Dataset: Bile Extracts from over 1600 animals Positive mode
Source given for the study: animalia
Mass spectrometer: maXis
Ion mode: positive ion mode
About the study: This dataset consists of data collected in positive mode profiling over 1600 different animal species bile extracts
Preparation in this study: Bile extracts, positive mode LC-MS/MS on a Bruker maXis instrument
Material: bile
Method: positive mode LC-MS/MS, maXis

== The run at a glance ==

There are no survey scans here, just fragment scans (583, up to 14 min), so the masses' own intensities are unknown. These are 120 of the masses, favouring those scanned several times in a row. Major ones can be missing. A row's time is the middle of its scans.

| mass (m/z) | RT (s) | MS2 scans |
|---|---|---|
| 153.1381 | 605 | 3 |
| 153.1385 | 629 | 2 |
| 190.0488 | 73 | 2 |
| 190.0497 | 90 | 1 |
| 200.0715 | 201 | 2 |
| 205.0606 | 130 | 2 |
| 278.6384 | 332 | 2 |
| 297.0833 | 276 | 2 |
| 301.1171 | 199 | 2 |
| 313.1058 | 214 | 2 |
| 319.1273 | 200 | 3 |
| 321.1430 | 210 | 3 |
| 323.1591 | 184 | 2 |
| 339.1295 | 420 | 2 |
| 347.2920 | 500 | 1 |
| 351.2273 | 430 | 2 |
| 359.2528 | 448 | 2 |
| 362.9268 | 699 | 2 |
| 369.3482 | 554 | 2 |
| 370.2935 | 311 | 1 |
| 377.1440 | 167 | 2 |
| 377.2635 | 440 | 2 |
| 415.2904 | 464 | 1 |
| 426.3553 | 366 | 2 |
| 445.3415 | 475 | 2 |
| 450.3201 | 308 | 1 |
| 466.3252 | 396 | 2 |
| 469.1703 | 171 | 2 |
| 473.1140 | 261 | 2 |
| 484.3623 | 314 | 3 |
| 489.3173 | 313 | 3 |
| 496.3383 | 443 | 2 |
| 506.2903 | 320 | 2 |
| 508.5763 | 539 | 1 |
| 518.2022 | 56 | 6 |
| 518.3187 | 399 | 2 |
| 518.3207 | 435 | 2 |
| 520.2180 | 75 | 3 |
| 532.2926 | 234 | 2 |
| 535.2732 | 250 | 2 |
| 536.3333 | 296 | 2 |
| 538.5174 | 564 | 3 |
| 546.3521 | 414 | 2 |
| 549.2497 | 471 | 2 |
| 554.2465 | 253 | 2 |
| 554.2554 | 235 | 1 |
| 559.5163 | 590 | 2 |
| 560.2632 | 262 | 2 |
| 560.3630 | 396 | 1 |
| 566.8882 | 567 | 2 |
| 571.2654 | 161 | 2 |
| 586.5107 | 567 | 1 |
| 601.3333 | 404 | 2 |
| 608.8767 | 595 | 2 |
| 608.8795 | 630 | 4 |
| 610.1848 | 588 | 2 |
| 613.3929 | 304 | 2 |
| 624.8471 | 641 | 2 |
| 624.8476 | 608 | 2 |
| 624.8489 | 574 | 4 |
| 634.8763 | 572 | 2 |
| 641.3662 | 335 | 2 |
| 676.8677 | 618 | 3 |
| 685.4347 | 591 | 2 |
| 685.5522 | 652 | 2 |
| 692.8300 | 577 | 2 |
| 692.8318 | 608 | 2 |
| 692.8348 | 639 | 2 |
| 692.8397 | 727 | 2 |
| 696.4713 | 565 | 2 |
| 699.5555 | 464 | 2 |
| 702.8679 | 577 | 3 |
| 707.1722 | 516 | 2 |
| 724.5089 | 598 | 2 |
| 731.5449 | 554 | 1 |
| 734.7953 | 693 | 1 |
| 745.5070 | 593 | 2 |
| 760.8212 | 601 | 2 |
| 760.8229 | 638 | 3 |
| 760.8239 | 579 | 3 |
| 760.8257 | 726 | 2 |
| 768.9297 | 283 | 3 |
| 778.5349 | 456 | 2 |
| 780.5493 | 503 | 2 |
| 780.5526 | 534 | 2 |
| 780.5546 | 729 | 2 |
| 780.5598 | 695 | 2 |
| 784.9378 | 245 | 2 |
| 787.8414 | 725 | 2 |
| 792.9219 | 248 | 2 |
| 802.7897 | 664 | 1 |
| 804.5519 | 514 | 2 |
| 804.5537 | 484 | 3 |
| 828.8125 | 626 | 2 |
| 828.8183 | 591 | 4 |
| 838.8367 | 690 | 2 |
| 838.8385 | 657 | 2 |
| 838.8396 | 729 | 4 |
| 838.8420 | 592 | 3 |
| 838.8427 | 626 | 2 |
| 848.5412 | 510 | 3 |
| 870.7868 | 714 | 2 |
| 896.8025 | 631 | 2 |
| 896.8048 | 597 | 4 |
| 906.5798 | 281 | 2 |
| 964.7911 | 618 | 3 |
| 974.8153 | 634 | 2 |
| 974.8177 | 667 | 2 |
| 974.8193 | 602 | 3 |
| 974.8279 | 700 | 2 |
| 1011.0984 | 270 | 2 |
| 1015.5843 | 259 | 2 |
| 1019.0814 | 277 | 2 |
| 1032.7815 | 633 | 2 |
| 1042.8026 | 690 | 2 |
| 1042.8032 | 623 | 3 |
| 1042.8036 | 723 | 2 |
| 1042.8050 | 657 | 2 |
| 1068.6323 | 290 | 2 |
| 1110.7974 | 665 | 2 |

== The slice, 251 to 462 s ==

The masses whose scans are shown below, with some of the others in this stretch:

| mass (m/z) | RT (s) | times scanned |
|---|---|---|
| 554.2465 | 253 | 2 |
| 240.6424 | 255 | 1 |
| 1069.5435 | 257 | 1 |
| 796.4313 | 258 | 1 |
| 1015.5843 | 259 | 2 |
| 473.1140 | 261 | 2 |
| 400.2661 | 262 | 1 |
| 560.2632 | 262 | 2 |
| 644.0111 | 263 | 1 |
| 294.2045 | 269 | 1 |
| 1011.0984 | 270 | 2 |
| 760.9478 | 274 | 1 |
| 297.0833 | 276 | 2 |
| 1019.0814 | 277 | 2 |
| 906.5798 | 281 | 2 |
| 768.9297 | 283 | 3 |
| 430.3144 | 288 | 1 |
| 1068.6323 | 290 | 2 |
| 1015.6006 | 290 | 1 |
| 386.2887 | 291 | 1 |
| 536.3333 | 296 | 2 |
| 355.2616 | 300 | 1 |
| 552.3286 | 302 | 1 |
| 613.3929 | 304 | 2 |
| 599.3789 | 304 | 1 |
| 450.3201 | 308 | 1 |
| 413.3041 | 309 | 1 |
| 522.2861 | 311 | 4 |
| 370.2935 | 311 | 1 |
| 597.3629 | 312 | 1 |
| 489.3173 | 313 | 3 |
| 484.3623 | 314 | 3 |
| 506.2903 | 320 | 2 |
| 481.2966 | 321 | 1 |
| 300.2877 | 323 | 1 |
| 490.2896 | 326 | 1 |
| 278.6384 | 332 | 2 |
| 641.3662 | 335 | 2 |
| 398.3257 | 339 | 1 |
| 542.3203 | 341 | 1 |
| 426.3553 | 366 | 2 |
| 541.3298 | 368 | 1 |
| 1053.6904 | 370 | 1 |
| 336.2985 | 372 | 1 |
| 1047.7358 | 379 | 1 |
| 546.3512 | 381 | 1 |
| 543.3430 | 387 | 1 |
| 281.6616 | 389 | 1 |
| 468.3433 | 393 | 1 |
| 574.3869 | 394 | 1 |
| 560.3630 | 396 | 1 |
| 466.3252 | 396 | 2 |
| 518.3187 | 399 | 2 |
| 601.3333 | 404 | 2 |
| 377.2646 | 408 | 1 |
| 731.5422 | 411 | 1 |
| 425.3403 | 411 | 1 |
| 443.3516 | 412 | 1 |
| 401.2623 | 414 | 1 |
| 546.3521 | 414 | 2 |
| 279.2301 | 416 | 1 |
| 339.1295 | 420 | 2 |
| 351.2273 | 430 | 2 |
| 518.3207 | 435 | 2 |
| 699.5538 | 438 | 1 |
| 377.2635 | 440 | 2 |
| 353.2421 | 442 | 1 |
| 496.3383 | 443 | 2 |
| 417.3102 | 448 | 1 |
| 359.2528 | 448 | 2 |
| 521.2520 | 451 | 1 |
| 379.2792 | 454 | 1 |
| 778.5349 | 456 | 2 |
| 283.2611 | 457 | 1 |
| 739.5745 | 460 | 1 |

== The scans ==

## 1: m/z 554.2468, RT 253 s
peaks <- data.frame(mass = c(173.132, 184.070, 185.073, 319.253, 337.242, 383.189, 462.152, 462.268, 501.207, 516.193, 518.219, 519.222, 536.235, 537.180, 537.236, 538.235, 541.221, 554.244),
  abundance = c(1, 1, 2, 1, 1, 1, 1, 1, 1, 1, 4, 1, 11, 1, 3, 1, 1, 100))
Ion formula probably C29H36N3O8+. A better scan would help confirm this. (p = 0.75).
Annotated peaks: 554.244 C29H36N3O8+ precursor; 536.235 C29H34N3O7+ (loss of H2O); 462.152 C26H24NO7+; 184.070 C7H10N3O3+; 173.132 C13H17+

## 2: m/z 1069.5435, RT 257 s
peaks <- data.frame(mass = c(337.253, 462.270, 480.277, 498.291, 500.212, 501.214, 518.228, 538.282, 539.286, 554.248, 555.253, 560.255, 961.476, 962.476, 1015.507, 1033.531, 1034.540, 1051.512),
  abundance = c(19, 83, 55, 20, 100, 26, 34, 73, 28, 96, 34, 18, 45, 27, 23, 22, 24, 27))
Ion formula C52H90KN2O14S2+; adduct and structure open. Another ion of the same compound would help confirm this. (p = 0.96).
Annotated peaks: 1033.531 C52H86KN2O12S2+ (loss of 2 H2O); 1015.507 C52H84KN2O11S2+ (loss of 3 H2O)

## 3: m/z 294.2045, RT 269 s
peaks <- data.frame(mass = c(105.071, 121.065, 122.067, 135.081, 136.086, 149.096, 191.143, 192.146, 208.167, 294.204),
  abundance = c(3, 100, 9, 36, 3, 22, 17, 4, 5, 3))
Ion formula C17H28NO3+; adduct and structure open. (p = 1.00). Likely class: Benzene and substituted derivatives.
Annotated peaks: 294.204 C17H28NO3+ precursor; 191.143 C13H19O+; 149.096 C10H13O+; 135.081 C9H11O+; 121.065 C8H9O+

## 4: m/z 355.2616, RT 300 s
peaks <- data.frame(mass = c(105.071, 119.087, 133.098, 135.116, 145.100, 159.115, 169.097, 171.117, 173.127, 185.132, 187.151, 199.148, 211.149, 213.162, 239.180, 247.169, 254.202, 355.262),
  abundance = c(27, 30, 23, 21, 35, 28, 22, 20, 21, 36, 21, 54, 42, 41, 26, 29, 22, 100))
Ion formula C24H35O2+; adduct and structure open. (p = 1.00). Likely class: Steroids and steroid derivatives.
Annotated peaks: 355.262 C24H35O2+ precursor; 247.169 C16H23O2+; 239.180 C18H23+; 213.162 C16H21+; 211.149 C16H19+; 199.148 C15H19+; 185.132 C14H17+; 171.117 C13H15+; 159.115 C12H15+; 145.100 C11H13+; 135.116 C10H15+; 119.087 C9H11+; 105.071 C8H9+

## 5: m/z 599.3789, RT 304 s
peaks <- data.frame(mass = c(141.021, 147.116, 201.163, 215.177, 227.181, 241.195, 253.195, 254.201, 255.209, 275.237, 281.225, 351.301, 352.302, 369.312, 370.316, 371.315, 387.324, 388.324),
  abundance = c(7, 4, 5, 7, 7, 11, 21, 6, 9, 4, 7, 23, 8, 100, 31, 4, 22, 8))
C32H55O10+; most likely C32H54O10 as [M+H]+. No structure assigned. (p = 0.94). Likely class: Steroids and steroid derivatives.
Annotated peaks: 387.324 C26H43O2+; 369.312 C26H41O+; 281.225 C21H29+; 275.237 C19H31O+; 255.209 C19H27+; 253.195 C19H25+; 241.195 C18H25+; 227.181 C17H23+; 215.177 C16H23+; 201.163 C15H21+; 147.116 C11H15+

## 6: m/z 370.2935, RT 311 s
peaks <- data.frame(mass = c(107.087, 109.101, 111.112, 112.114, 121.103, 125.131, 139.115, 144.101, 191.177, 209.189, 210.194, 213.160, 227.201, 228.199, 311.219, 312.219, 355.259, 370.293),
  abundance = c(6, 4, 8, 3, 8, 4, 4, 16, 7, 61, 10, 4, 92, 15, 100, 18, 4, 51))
Ion formula C21H40NO4+; adduct and structure open. (p = 1.00). Likely class: Fatty Acyls.
Annotated peaks: 312.219 C17H30NO4+ (loss of C4H10); 311.219 C18H31O4+ (loss of C3H9N); 227.201 C14H27O2+; 209.189 C14H25O+; 144.101 C7H14NO2+; 109.101 C8H13+

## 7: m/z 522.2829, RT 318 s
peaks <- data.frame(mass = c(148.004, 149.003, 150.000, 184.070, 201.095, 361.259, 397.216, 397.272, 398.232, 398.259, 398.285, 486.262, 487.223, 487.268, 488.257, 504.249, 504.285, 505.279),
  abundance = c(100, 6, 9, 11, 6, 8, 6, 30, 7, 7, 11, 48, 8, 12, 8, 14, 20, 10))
Level 3: C26H45NO6S | [M+Na]+ | Taurodeoxycholic acid or isomer | OC1CC2C(CCC3CC(O)CCC32C)C2CCC(C(C)CCC(=O)NCCS(=O)(=O)O)C12C Alternative with the same formula: Taurochenodeoxycholic acid (CC(CCC(=O)NCCS(=O)(=O)O)C1CCC2C3C(O)CC4CC(O)CCC4(C)C3CCC12C). Compound class: Lipids and lipid-like molecules / Steroids and steroid derivatives.
Annotated peaks: 149.003 C6H6NaOS+

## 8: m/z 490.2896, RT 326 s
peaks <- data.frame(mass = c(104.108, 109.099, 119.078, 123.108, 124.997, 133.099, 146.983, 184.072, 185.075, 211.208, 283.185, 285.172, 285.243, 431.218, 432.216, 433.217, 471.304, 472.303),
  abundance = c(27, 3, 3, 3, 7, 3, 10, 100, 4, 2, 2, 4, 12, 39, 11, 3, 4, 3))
Ion formula C22H46NNaO7P+; adduct and structure open. (p = 0.98). Likely class: Glycerophospholipids.
Annotated peaks: 431.218 C19H37NaO7P+ (loss of C3H9N); 285.243 C17H33O3+; 146.983 C4H4O4P+; 104.108 C5H14NO+

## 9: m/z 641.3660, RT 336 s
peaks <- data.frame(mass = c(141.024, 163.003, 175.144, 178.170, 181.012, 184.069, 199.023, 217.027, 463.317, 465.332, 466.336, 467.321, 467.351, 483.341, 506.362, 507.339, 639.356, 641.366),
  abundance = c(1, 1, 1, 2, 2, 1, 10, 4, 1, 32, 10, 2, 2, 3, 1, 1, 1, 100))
C35H54NaO9+; most likely C35H54O9 as [M+Na]+. No structure assigned. (p = 0.91).
Structure candidates for C35H54O9 [M+Na]+, most likely first: 46% CC1(C)CCC2C(=O)CC3(C)C(=CCC4C5(C)CCC(OC6OC(C(=O)O)C(O)C(O)C6O)C(C)(CO)C5CCC43C)C2C1; 54% none of these
Annotated peaks: 641.366 C35H54NaO9+ precursor; 483.341 C29H48NaO4+; 467.321 C23H47O9+; 465.332 C29H46NaO3+; 199.023 C8H7O6+

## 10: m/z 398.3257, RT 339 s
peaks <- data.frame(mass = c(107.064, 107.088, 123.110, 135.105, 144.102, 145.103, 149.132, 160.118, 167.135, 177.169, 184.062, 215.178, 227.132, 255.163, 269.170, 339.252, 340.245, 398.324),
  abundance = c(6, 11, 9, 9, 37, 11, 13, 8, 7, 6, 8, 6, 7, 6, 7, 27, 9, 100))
Ion formula C23H44NO4+; adduct and structure open. (p = 0.91). Likely class: Fatty Acyls.
Annotated peaks: 398.324 C23H44NO4+ precursor; 340.245 C19H34NO4+ (loss of C4H10); 339.252 C20H35O4+ (loss of C3H9N); 215.178 C16H23+; 149.132 C11H17+; 144.102 C7H14NO2+

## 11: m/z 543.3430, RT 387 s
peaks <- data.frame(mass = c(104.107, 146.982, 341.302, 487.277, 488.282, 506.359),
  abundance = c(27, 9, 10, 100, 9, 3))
Probably LPS 18:0, C24H48NO9P, as [M+NH4]+. Another ion of the same compound would help confirm this. (p = 0.76).
Annotated peaks: 487.277 C20H44N2O9P+ (loss of C4H8); 341.302 C21H41O3+; 104.107 C5H14NO+

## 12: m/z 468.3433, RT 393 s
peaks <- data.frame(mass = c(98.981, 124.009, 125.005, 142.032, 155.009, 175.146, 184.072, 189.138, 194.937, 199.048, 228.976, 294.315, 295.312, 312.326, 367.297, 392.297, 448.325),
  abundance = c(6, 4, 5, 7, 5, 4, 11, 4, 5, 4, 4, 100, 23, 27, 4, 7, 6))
Probably LPE O-18:0, C23H50NO6P, as [M+H]+. (p = 0.86).
Annotated peaks: 367.297 C19H44O4P+; 312.326 C20H42NO+; 294.315 C20H40N+; 184.072 C5H15NO4P+

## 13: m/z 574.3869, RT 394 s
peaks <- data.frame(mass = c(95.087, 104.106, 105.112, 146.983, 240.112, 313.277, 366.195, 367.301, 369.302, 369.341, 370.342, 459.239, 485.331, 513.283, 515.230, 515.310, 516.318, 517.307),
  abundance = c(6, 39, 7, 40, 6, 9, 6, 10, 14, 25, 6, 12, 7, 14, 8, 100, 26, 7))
C28H58NNaO7P+; most likely C28H58NO7P as [M+Na]+. No structure assigned. (p = 0.90).
Annotated peaks: 515.310 C25H49NaO7P+ (loss of C3H9N); 367.301 C26H39O+; 104.106 C5H14NO+

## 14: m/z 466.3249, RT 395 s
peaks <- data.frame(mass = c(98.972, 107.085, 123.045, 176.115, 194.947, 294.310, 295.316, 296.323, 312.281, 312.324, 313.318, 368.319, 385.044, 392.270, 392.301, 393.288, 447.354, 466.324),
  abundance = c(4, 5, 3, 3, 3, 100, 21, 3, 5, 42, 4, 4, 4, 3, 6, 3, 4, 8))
Ion formula C23H49NO6P+; adduct and structure open. A better scan would help confirm this.

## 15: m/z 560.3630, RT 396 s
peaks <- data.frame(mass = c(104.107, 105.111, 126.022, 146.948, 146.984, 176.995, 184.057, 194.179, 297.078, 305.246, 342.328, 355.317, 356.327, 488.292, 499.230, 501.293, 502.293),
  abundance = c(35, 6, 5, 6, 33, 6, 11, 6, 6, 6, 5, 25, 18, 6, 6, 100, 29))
A weak lead: LPC 19:0, C27H56NO7P, [M+Na]+. (p = 0.55).
Annotated peaks: 502.293 C23H46NNaO7P+ (loss of C4H10); 501.293 C24H47NaO7P+ (loss of C3H9N); 184.057 C6H11NNaO4+; 146.984 C4H4O4P+; 146.948 C3O5P+; 104.107 C5H14NO+

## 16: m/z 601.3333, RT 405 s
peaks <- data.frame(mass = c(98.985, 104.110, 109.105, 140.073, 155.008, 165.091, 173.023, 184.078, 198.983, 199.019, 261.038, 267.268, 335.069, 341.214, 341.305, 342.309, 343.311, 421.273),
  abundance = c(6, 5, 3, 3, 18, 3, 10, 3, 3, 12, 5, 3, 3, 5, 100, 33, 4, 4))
Probably LPI 18:0, C27H53O12P, as [M+H]+. (p = 0.74).
Annotated peaks: 341.305 C21H41O3+; 341.214 C15H33O8+; 98.985 H4O4P+

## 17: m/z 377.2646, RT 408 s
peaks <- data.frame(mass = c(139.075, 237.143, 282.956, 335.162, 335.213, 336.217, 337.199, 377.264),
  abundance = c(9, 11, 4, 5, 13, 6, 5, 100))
Ion formula probably C23H37O4+. A better scan would help confirm this.

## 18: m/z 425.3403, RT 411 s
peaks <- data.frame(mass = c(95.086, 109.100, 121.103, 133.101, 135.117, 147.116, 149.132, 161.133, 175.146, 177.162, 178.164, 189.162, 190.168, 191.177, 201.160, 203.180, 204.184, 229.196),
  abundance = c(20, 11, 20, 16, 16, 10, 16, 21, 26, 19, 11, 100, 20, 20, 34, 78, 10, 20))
Ion formula C29H45O2+; adduct and structure open. Another ion of the same compound would help confirm this. Much of the strong signal is not assigned to this ion.

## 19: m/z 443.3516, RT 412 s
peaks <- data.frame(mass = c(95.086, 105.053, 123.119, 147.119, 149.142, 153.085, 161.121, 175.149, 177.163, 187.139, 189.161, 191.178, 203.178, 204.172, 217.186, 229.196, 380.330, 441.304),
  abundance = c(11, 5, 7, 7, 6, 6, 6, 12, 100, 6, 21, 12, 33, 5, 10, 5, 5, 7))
Ion formula probably C29H47O3+. (p = 0.80).
Annotated peaks: 229.196 C17H25+; 203.178 C15H23+; 191.178 C14H23+; 177.163 C13H21+; 175.149 C13H19+; 105.053 C4H9O3+; 95.086 C7H11+

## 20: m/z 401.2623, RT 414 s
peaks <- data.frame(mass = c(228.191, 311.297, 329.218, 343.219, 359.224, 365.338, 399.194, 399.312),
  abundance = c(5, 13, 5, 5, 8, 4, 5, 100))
Ion formula probably C23H38NaO4+. A better scan would help confirm this. Much of the strong signal is not assigned to this ion.

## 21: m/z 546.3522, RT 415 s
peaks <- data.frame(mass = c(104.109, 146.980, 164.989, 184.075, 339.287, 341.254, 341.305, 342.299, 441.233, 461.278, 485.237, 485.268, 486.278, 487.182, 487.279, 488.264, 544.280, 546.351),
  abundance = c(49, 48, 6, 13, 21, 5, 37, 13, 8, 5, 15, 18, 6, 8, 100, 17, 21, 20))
C26H54NNaO7P+; most likely C26H54NO7P as [M+Na]+. No structure assigned. (p = 0.84). Likely class: Glycerophospholipids.
Annotated peaks: 546.351 C26H54NNaO7P+ precursor; 487.279 C23H45NaO7P+ (loss of C3H9N); 342.299 C20H40NO3+; 341.305 C21H41O3+; 184.075 C12H10NO+; 146.980 C2H5NaO4P+

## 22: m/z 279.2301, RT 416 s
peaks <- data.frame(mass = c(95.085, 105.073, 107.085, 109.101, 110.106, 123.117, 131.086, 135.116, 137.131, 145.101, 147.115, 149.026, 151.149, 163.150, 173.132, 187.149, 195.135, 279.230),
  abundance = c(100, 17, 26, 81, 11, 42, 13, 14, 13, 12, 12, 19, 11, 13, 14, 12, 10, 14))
A weak lead: FA 18:3, C18H30O2, [M+H]+. (p = 0.51).
Annotated peaks: 279.230 C18H31O2+ precursor; 151.149 C11H19+; 147.115 C11H15+; 145.101 C11H13+; 137.131 C10H17+; 135.116 C10H15+; 131.086 C10H11+; 123.117 C9H15+; 109.101 C8H13+; 107.085 C8H11+; 95.085 C7H11+

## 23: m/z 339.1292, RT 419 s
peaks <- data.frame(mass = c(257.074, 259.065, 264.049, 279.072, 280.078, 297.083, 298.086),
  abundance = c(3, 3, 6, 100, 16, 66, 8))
Ion formula probably C17H18F3N2O2+. (p = 0.65).
Structure candidates for C17H17F3N2O2 [M+H]+, most likely first: 24% Cc1c(Nc2ncccc2C(=O)OC(C)C)cccc1C(F)(F)F; 76% none of these
Annotated peaks: 297.083 C14H12F3N2O2+ (loss of C3H6); 279.072 C14H10F3N2O+ (loss of C3H8O)

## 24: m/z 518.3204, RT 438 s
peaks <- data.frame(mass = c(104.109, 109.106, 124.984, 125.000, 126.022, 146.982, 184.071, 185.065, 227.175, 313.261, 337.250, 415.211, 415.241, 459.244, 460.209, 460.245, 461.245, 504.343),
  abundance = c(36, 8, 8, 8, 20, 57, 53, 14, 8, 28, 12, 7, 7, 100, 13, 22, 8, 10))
Probably LPC 16:0, C24H50NO7P, as [M+Na]+. (p = 0.78).
Annotated peaks: 459.244 C21H41NaO7P+ (loss of C3H9N); 146.982 C2H5NaO4P+

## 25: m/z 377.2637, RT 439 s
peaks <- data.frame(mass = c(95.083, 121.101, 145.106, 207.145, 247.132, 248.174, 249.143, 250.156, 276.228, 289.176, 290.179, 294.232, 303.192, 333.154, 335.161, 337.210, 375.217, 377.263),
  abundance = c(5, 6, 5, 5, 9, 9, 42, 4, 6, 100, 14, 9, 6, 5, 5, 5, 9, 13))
Ranked ion formulas (unconfirmed): C18H37N2O6+, score 0.21.

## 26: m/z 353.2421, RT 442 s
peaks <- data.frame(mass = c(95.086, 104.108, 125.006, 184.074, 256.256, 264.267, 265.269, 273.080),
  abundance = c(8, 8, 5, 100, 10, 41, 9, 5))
Small ions: 104.108 C5H14NO+, 95.086 C7H11+.

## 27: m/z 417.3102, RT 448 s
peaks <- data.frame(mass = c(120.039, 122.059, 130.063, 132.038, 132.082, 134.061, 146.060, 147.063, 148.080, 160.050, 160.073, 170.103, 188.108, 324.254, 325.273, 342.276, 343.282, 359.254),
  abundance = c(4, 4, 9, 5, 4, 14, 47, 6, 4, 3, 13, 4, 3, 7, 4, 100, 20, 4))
Ion formula probably C25H41N2O3+. (p = 0.65).
Annotated peaks: 342.276 C23H36NO+ (loss of C2H5NO2); 324.254 C19H34NO3+ (loss of C6H7N); 146.060 C9H8NO+; 134.061 C8H8NO+

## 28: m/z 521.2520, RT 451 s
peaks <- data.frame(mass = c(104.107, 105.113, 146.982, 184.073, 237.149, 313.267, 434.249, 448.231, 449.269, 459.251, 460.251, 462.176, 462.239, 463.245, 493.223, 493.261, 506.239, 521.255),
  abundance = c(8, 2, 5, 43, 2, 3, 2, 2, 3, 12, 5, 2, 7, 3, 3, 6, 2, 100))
Losses from the precursor: CO to 493.261. Ranked ion formulas (unconfirmed): C27H38KN4O4+, score 0.60. If right, neutral C27H38N4O4, [M+K]+. If C27H38KN4O4+: fragment formulas: 493.261 C26H38KN4O3+, 493.223 C25H34KN4O4+, 462.176 C24H29KN3O4+, 459.251 C26H36KN4O+, 449.269 C25H38KN4O+, 448.231 C25H35KN3O2+, 104.107 C5H14NO+.

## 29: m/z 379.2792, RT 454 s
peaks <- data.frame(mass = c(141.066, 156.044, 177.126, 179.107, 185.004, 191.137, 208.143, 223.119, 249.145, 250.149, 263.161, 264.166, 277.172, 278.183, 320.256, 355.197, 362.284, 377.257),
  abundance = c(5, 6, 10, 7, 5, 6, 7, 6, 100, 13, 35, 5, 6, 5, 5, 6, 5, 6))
Ranked ion formulas (unconfirmed): C18H39N2O6+, score 0.76. If right, neutral C18H38N2O6, [M+H]+. If C18H39N2O6+: fragment formulas: 263.161 C11H23N2O5+, 249.145 C10H21N2O5+, 223.119 C9H19O6+, 191.137 C8H19N2O3+, 179.107 C11H15O2+, 177.126 C12H17O+, 141.066 C6H9N2O2+.

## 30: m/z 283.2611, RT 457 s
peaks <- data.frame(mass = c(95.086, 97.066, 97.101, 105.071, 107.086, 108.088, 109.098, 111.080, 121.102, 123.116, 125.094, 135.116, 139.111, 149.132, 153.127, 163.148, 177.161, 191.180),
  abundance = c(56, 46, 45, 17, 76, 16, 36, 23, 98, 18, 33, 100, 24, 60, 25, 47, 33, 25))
C18H35O2+; most likely C18H34O2 as [M+H]+. No structure assigned. (p = 0.91).
Annotated peaks: 153.127 C10H17O+; 149.132 C11H17+; 139.111 C9H15O+; 135.116 C10H15+; 123.116 C9H15+; 121.102 C9H13+; 111.080 C7H11O+; 107.086 C8H11+; 105.071 C8H9+; 97.101 C7H13+; 97.066 C6H9O+; 95.086 C7H11+

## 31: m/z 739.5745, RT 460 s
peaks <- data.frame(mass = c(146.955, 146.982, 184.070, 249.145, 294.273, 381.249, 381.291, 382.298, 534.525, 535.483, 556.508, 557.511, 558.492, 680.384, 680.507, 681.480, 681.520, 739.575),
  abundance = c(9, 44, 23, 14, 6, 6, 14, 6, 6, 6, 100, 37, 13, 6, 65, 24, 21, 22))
C40H81N2NaO6P+; most likely C40H81N2O6P as [M+Na]+. No structure assigned. (p = 0.85).
Annotated peaks: 739.575 C40H81N2NaO6P+ precursor; 681.520 C38H75NaO6P+ (loss of C2H6N2); 146.982 C2H5NaO4P+

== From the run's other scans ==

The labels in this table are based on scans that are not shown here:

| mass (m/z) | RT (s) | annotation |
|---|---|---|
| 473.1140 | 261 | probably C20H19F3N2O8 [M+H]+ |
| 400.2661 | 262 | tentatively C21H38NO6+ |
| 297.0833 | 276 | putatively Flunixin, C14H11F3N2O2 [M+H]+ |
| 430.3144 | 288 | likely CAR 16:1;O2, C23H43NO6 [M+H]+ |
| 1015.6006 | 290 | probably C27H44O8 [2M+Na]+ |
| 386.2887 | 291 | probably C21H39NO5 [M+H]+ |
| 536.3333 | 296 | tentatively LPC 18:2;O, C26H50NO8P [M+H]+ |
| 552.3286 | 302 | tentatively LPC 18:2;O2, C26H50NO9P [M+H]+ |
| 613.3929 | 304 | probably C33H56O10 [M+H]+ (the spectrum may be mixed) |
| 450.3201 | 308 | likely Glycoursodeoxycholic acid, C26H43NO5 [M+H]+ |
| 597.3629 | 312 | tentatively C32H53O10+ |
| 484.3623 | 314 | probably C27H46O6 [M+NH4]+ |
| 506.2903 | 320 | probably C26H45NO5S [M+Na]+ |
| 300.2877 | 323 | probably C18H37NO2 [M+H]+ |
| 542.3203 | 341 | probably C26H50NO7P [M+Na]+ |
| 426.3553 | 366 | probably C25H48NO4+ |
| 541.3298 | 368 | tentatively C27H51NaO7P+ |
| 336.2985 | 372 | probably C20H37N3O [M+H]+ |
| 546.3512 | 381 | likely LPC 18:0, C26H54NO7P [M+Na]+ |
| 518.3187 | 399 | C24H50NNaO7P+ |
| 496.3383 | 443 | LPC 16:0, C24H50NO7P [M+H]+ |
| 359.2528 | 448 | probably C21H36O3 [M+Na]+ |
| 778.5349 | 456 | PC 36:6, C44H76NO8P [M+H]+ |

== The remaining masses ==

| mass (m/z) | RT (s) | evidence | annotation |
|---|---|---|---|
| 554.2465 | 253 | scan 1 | tentatively C29H36N3O8+ |
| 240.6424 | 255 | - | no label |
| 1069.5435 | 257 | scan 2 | probably C52H90KN2O14S2+ |
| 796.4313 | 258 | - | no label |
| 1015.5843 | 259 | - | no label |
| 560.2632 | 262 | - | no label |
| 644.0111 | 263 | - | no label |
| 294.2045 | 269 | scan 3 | C17H28NO3+ |
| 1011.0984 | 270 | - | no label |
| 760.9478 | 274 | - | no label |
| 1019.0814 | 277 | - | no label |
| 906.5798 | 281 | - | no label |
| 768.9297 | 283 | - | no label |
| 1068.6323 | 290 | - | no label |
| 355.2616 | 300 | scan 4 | C24H35O2+ |
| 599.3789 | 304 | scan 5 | probably C32H54O10 [M+H]+ |
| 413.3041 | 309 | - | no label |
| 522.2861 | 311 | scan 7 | tentatively Taurodeoxycholic acid or an isomer, C26H45NO6S [M+Na]+ |
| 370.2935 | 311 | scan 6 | C21H40NO4+ |
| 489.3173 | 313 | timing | probably [M+Na]+ of the molecule that gives 484.3623 (C27H46O6) |
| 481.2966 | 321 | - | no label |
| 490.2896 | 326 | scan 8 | C22H46NNaO7P+ |
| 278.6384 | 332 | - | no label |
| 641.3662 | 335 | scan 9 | probably C35H54O9 [M+Na]+ |
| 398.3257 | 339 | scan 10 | C23H44NO4+ |
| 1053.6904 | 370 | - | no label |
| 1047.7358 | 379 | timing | probably [2M+H]+ of the molecule that gives 546.3512 (likely LPC 18:0) |
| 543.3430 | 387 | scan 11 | likely LPS 18:0, C24H48NO9P [M+NH4]+ |
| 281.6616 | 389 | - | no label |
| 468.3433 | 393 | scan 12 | likely LPE O-18:0, C23H50NO6P [M+H]+ |
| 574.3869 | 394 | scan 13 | probably C28H58NO7P [M+Na]+ |
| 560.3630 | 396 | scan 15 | tentatively LPC 19:0, C27H56NO7P [M+Na]+ |
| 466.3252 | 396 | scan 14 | probably C23H49NO6P+ |
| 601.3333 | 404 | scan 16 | likely LPI 18:0, C27H53O12P [M+H]+ |
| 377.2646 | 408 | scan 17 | tentatively C23H37O4+ |
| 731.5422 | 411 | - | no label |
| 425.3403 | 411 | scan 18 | probably C29H45O2+ (the spectrum may be mixed) |
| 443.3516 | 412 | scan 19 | tentatively C29H47O3+ |
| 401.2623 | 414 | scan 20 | tentatively C23H38NaO4+ (the spectrum may be mixed) |
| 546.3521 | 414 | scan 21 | probably C26H54NO7P [M+Na]+ |
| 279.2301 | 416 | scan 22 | tentatively FA 18:3, C18H30O2 [M+H]+ |
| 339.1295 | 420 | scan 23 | tentatively C17H18F3N2O2+ |
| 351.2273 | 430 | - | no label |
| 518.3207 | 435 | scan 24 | likely LPC 16:0, C24H50NO7P [M+Na]+ |
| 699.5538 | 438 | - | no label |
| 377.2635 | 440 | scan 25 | no label |
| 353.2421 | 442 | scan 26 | no label |
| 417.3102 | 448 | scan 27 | tentatively C25H41N2O3+ |
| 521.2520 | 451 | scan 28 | no label |
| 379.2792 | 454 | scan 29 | no label |
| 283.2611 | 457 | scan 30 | probably C18H34O2 [M+H]+ |
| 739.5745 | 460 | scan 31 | probably C40H81N2O6P [M+Na]+ |

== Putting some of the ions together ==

- At 314 s, 2 masses probably come from one molecule, C27H46O6: 484.3623 [M+NH4]+ and 489.3173 [M+Na]+.
- At 381 s, 2 masses probably come from one molecule, likely LPC 18:0 (C26H54NO7P): 546.3512 [M+Na]+ and 1047.7358 [2M+H]+.